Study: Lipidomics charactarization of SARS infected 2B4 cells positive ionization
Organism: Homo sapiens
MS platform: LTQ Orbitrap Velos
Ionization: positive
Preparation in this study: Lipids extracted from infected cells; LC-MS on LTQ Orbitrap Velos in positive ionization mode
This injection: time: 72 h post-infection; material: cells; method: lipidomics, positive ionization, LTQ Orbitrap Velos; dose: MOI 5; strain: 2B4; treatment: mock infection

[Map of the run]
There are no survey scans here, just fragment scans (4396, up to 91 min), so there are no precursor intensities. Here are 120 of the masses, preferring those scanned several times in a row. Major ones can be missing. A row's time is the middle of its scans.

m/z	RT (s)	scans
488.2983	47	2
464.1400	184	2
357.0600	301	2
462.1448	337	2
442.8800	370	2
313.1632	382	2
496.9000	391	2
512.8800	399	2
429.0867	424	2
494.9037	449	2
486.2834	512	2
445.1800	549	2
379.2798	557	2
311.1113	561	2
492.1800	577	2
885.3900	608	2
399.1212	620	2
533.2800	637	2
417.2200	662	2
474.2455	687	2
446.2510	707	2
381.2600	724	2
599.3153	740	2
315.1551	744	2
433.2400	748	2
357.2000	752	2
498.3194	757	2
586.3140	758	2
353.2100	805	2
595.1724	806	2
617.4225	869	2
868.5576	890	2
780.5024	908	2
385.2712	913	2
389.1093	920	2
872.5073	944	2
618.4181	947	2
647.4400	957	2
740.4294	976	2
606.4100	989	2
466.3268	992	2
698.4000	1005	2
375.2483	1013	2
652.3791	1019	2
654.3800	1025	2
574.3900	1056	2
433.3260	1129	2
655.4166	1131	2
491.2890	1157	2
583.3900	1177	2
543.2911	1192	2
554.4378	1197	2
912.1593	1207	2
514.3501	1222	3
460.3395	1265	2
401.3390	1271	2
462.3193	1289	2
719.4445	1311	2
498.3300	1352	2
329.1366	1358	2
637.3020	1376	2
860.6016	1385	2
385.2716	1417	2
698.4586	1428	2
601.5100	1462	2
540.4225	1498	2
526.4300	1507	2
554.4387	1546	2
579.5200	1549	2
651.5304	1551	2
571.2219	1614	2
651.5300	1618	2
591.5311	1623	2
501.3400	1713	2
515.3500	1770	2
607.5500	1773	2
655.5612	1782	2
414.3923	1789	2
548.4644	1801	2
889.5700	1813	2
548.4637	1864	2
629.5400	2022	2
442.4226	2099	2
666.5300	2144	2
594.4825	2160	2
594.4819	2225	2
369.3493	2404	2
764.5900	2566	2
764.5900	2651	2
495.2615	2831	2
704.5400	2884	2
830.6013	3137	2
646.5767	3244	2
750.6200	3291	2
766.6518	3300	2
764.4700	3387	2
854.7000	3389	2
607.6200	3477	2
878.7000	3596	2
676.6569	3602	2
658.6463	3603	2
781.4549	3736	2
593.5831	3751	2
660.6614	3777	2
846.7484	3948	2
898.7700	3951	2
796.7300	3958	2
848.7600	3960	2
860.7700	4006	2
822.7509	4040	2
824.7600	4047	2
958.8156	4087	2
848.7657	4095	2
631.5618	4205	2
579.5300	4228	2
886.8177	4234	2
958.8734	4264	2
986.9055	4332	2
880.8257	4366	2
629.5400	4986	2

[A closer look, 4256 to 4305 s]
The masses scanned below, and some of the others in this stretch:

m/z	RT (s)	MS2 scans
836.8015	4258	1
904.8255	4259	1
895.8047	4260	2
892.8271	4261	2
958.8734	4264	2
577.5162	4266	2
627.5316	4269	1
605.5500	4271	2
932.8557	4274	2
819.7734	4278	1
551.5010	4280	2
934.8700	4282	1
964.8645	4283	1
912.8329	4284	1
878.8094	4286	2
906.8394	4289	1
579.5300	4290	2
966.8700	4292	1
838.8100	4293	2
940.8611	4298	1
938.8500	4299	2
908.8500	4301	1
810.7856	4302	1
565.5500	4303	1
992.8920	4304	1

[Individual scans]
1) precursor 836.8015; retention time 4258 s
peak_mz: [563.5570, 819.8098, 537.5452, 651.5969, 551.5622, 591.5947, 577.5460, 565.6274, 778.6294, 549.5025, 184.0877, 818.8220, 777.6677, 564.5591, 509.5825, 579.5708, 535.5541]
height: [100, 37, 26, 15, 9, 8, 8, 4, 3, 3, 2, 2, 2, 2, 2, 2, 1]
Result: Tentative composition C53H106NO5+. A better scan would help confirm this.

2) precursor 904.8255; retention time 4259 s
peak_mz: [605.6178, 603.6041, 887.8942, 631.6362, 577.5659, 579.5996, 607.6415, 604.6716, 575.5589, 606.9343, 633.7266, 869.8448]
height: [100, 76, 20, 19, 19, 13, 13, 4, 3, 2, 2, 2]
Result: Tentative composition C57H110NO6+. A better scan would help confirm this.

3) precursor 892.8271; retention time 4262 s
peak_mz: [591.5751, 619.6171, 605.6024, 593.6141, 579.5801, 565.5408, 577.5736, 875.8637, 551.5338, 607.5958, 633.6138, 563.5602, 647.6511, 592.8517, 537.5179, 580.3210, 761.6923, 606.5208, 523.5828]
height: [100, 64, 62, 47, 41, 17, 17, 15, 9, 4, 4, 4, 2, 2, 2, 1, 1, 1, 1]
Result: Tentative composition C56H110NO6+.

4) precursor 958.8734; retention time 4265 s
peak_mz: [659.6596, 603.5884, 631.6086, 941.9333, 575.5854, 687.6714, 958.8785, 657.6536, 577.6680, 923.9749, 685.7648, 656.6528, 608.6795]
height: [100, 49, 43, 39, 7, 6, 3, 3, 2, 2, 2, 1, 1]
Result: Ion formula C61H116NO6+; adduct and structure open. A better scan would help confirm this.

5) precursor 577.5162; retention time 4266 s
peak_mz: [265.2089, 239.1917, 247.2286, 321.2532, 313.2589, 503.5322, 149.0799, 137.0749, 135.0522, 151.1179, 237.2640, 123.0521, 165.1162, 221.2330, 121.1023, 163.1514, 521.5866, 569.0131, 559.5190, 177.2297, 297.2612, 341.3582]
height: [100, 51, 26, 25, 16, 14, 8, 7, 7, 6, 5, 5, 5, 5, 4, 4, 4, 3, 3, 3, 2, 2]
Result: Tentative composition C37H69O4+.

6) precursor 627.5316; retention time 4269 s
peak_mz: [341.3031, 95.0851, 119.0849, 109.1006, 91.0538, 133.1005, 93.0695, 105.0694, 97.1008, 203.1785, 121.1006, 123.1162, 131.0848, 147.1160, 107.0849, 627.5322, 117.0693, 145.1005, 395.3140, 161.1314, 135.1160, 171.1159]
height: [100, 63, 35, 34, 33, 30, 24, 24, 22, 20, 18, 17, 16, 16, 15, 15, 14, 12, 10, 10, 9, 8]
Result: Ion C41H71O4+, likely [M+H-H2O]+ of C41H72O5; structure open. Confidence 0.95. Likely class: Glycerolipids.
Peaks: 91.0538: C7H7+; 93.0695: C7H9+; 95.0851: C7H11+; 97.1008: C7H13+; 105.0694: C8H9+; 107.0849: C8H11+; 109.1006: C8H13+; 117.0693: C9H9+; 119.0849: C9H11+; 121.1006: C9H13+; 123.1162: C9H15+; 131.0848: C10H11+; 133.1005: C10H13+; 135.1160: C10H15+; 145.1005: C11H13+; 147.1160: C11H15+; 161.1314: C12H17+; 171.1159: C13H15+; 203.1785: C15H23+; 341.3031: C21H41O3+; 395.3140: C24H43O4+; 627.5322: C41H71O4+ (precursor)

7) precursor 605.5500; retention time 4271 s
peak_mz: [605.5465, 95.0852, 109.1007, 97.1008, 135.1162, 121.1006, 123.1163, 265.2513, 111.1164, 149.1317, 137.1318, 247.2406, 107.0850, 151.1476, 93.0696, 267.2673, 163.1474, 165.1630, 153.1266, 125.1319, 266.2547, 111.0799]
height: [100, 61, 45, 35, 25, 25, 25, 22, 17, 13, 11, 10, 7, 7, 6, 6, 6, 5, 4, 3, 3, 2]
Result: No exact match. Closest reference: DG 34:1 ([M+H-H2O]+ 577.5190), shifted by +28.0313 (+C2H4). That gives C39H73O4+. The link is tentative.
Peaks: 93.0696: C7H9+; 95.0852: C7H11+; 97.1008: C7H13+; 107.0850: C8H11+; 109.1007: C8H13+; 111.0799: C7H11O+; 111.1164: C8H15+; 121.1006: C9H13+; 123.1163: C9H15+; 125.1319: C9H17+; 135.1162: C10H15+; 137.1318: C10H17+; 149.1317: C11H17+; 151.1476: C11H19+; 163.1474: C12H19+; 165.1630: C12H21+; 247.2406: C18H31+; 265.2513: C18H33O+; 267.2673: C18H35O+; 605.5465: C39H73O4+ (precursor)

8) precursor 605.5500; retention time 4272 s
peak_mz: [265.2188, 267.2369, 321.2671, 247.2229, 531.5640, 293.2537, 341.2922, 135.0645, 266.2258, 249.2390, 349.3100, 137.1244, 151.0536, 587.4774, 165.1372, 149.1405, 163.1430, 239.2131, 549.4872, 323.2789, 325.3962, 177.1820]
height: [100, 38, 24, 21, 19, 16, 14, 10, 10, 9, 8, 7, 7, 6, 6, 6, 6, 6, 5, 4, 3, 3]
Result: Tentative composition C39H73O4+. A better scan would help confirm this.

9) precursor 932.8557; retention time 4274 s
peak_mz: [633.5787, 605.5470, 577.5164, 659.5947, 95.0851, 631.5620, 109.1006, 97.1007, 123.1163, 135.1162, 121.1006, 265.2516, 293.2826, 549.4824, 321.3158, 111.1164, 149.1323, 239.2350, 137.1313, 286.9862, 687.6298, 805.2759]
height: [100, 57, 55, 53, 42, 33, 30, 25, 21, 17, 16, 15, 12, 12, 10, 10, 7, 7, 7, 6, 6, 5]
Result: Lipid: TG 56:2 (C59H110O6, [M+NH4]+).
Peaks: 95.0851: C7H11+; 97.1007: C7H13+; 109.1006: C8H13+; 111.1164: C8H15+; 121.1006: C9H13+; 123.1163: C9H15+; 135.1162: C10H15+; 137.1313: C10H17+; 149.1323: C11H17+; 239.2350: C16H31O+; 265.2516: C18H33O+; 293.2826: C20H37O+; 577.5164: C37H69O4+; 605.5470: C39H73O4+; 631.5620: C41H75O4+; 633.5787: C41H77O4+; 659.5947: C43H79O4+

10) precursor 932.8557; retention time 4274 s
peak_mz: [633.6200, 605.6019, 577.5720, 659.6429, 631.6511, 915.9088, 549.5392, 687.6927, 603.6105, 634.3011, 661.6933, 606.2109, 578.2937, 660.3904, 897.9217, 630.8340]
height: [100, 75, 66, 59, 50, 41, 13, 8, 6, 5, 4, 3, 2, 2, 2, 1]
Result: Ion formula C59H114NO6+; adduct and structure open. A better scan would help confirm this.

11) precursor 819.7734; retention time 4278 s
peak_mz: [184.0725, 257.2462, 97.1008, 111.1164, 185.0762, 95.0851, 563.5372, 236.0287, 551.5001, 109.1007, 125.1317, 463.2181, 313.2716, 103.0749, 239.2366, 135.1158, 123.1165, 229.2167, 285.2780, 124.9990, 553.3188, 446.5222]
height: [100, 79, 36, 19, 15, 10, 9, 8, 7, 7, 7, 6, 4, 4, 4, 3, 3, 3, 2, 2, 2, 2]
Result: Small ions: 125.1317 C9H17+, 111.1164 C8H15+, 109.1007 C8H13+, 97.1008 C7H13+, 95.0851 C7H11+.

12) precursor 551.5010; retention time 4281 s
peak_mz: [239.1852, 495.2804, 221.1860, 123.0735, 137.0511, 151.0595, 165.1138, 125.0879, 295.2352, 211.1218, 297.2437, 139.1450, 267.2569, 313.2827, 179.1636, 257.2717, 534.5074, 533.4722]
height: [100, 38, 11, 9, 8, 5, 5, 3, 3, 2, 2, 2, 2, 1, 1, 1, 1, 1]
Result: Ion formula C35H67O4+; adduct and structure open. A better scan would help confirm this.

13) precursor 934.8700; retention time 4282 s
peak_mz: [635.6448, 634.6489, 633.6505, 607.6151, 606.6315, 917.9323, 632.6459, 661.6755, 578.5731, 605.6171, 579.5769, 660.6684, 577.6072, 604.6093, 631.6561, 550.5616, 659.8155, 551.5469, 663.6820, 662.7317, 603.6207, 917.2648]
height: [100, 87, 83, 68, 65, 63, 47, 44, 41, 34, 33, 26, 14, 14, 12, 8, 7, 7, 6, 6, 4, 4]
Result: Tentative composition C59H116NO6+. A better scan would help confirm this.

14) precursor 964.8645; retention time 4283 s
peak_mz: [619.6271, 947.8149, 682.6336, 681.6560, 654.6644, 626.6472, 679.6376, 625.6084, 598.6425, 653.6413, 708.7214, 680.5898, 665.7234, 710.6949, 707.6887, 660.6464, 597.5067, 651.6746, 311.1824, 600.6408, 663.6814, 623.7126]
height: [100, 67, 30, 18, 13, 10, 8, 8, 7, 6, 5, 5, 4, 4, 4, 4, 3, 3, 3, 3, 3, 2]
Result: Tentative composition C63H114NO5+. This ion alone may not settle the call.

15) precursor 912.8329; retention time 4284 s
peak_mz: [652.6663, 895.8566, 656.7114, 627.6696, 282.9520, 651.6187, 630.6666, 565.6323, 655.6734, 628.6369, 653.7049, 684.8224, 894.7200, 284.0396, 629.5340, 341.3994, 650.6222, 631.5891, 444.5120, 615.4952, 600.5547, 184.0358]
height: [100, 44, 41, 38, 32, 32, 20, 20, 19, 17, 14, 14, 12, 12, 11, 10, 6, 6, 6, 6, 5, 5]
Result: Tentative composition C59H110NO5+. This ion alone may not settle the call.

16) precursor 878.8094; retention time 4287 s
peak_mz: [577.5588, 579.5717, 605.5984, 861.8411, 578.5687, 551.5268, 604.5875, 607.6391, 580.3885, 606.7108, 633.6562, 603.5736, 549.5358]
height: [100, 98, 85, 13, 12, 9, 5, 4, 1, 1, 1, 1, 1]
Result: Tentative composition C55H108NO6+.

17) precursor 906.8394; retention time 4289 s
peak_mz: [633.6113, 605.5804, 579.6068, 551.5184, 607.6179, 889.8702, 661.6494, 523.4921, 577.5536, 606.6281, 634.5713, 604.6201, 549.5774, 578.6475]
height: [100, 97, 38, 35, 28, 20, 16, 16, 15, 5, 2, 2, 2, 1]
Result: Tentative composition C57H112NO6+. A better scan would help confirm this.

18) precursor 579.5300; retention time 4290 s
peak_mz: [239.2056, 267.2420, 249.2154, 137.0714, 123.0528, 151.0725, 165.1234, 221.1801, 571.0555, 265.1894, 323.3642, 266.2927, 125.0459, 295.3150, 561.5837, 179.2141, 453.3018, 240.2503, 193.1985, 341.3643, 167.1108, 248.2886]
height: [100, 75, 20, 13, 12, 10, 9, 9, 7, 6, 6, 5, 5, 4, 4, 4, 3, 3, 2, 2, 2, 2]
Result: Ion formula C37H71O4+; adduct and structure open. A better scan would help confirm this.

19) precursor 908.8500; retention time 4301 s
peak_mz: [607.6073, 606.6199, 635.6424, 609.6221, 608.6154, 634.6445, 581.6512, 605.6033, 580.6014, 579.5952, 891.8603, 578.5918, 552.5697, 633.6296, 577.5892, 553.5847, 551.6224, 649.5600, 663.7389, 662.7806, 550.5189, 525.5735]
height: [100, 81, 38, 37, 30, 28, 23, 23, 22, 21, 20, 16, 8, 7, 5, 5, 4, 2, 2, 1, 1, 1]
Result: Tentative composition C57H112NO6+. What was isolated is the M+2 isotope of that ion.

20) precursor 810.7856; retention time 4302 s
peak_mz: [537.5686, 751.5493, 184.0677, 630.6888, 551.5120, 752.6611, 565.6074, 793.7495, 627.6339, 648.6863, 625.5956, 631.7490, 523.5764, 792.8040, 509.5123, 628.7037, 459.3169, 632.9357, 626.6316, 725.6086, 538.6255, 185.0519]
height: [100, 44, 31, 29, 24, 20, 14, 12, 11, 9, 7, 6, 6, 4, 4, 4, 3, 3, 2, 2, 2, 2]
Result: Tentative composition C51H104NO5+.

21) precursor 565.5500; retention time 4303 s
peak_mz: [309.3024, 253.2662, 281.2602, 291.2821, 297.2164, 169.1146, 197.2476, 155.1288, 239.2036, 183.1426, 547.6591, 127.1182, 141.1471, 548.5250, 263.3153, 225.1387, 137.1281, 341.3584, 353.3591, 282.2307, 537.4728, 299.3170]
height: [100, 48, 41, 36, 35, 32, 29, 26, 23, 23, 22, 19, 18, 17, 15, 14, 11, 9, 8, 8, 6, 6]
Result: Neutral losses: NH3 to 548.5250. Small ions: 155.1288 C7H15N4+.

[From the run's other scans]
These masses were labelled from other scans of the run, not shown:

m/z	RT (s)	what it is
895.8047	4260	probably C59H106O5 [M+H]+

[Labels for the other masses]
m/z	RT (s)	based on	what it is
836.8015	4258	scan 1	tentatively C53H106NO5+
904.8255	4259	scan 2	tentatively C57H110NO6+
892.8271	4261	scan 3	tentatively C56H110NO6+
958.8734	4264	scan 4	probably C61H116NO6+
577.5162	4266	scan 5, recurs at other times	tentatively C37H69O4+ (perhaps background, or a peak's tail)
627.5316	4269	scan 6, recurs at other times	probably C41H72O5 [M+H-H2O]+ (perhaps background, or a peak's tail)
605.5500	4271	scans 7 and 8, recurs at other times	C39H73O4+ (perhaps background, or a peak's tail)
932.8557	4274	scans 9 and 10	TG 56:2, C59H110O6 [M+NH4]+
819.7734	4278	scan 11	no label
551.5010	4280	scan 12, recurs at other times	probably C35H67O4+ (perhaps background, or a peak's tail)
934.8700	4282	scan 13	tentatively C59H116NO6+
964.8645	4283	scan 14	tentatively C63H114NO5+
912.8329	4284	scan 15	tentatively C59H110NO5+
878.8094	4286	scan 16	tentatively C55H108NO6+
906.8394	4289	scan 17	tentatively C57H112NO6+
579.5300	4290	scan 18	probably C37H71O4+
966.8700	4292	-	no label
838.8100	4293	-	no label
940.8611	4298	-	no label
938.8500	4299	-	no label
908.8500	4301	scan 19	perhaps an isotope peak of C57H112NO6+
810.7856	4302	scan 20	tentatively C51H104NO5+
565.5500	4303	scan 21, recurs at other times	no label (perhaps background, or a peak's tail)
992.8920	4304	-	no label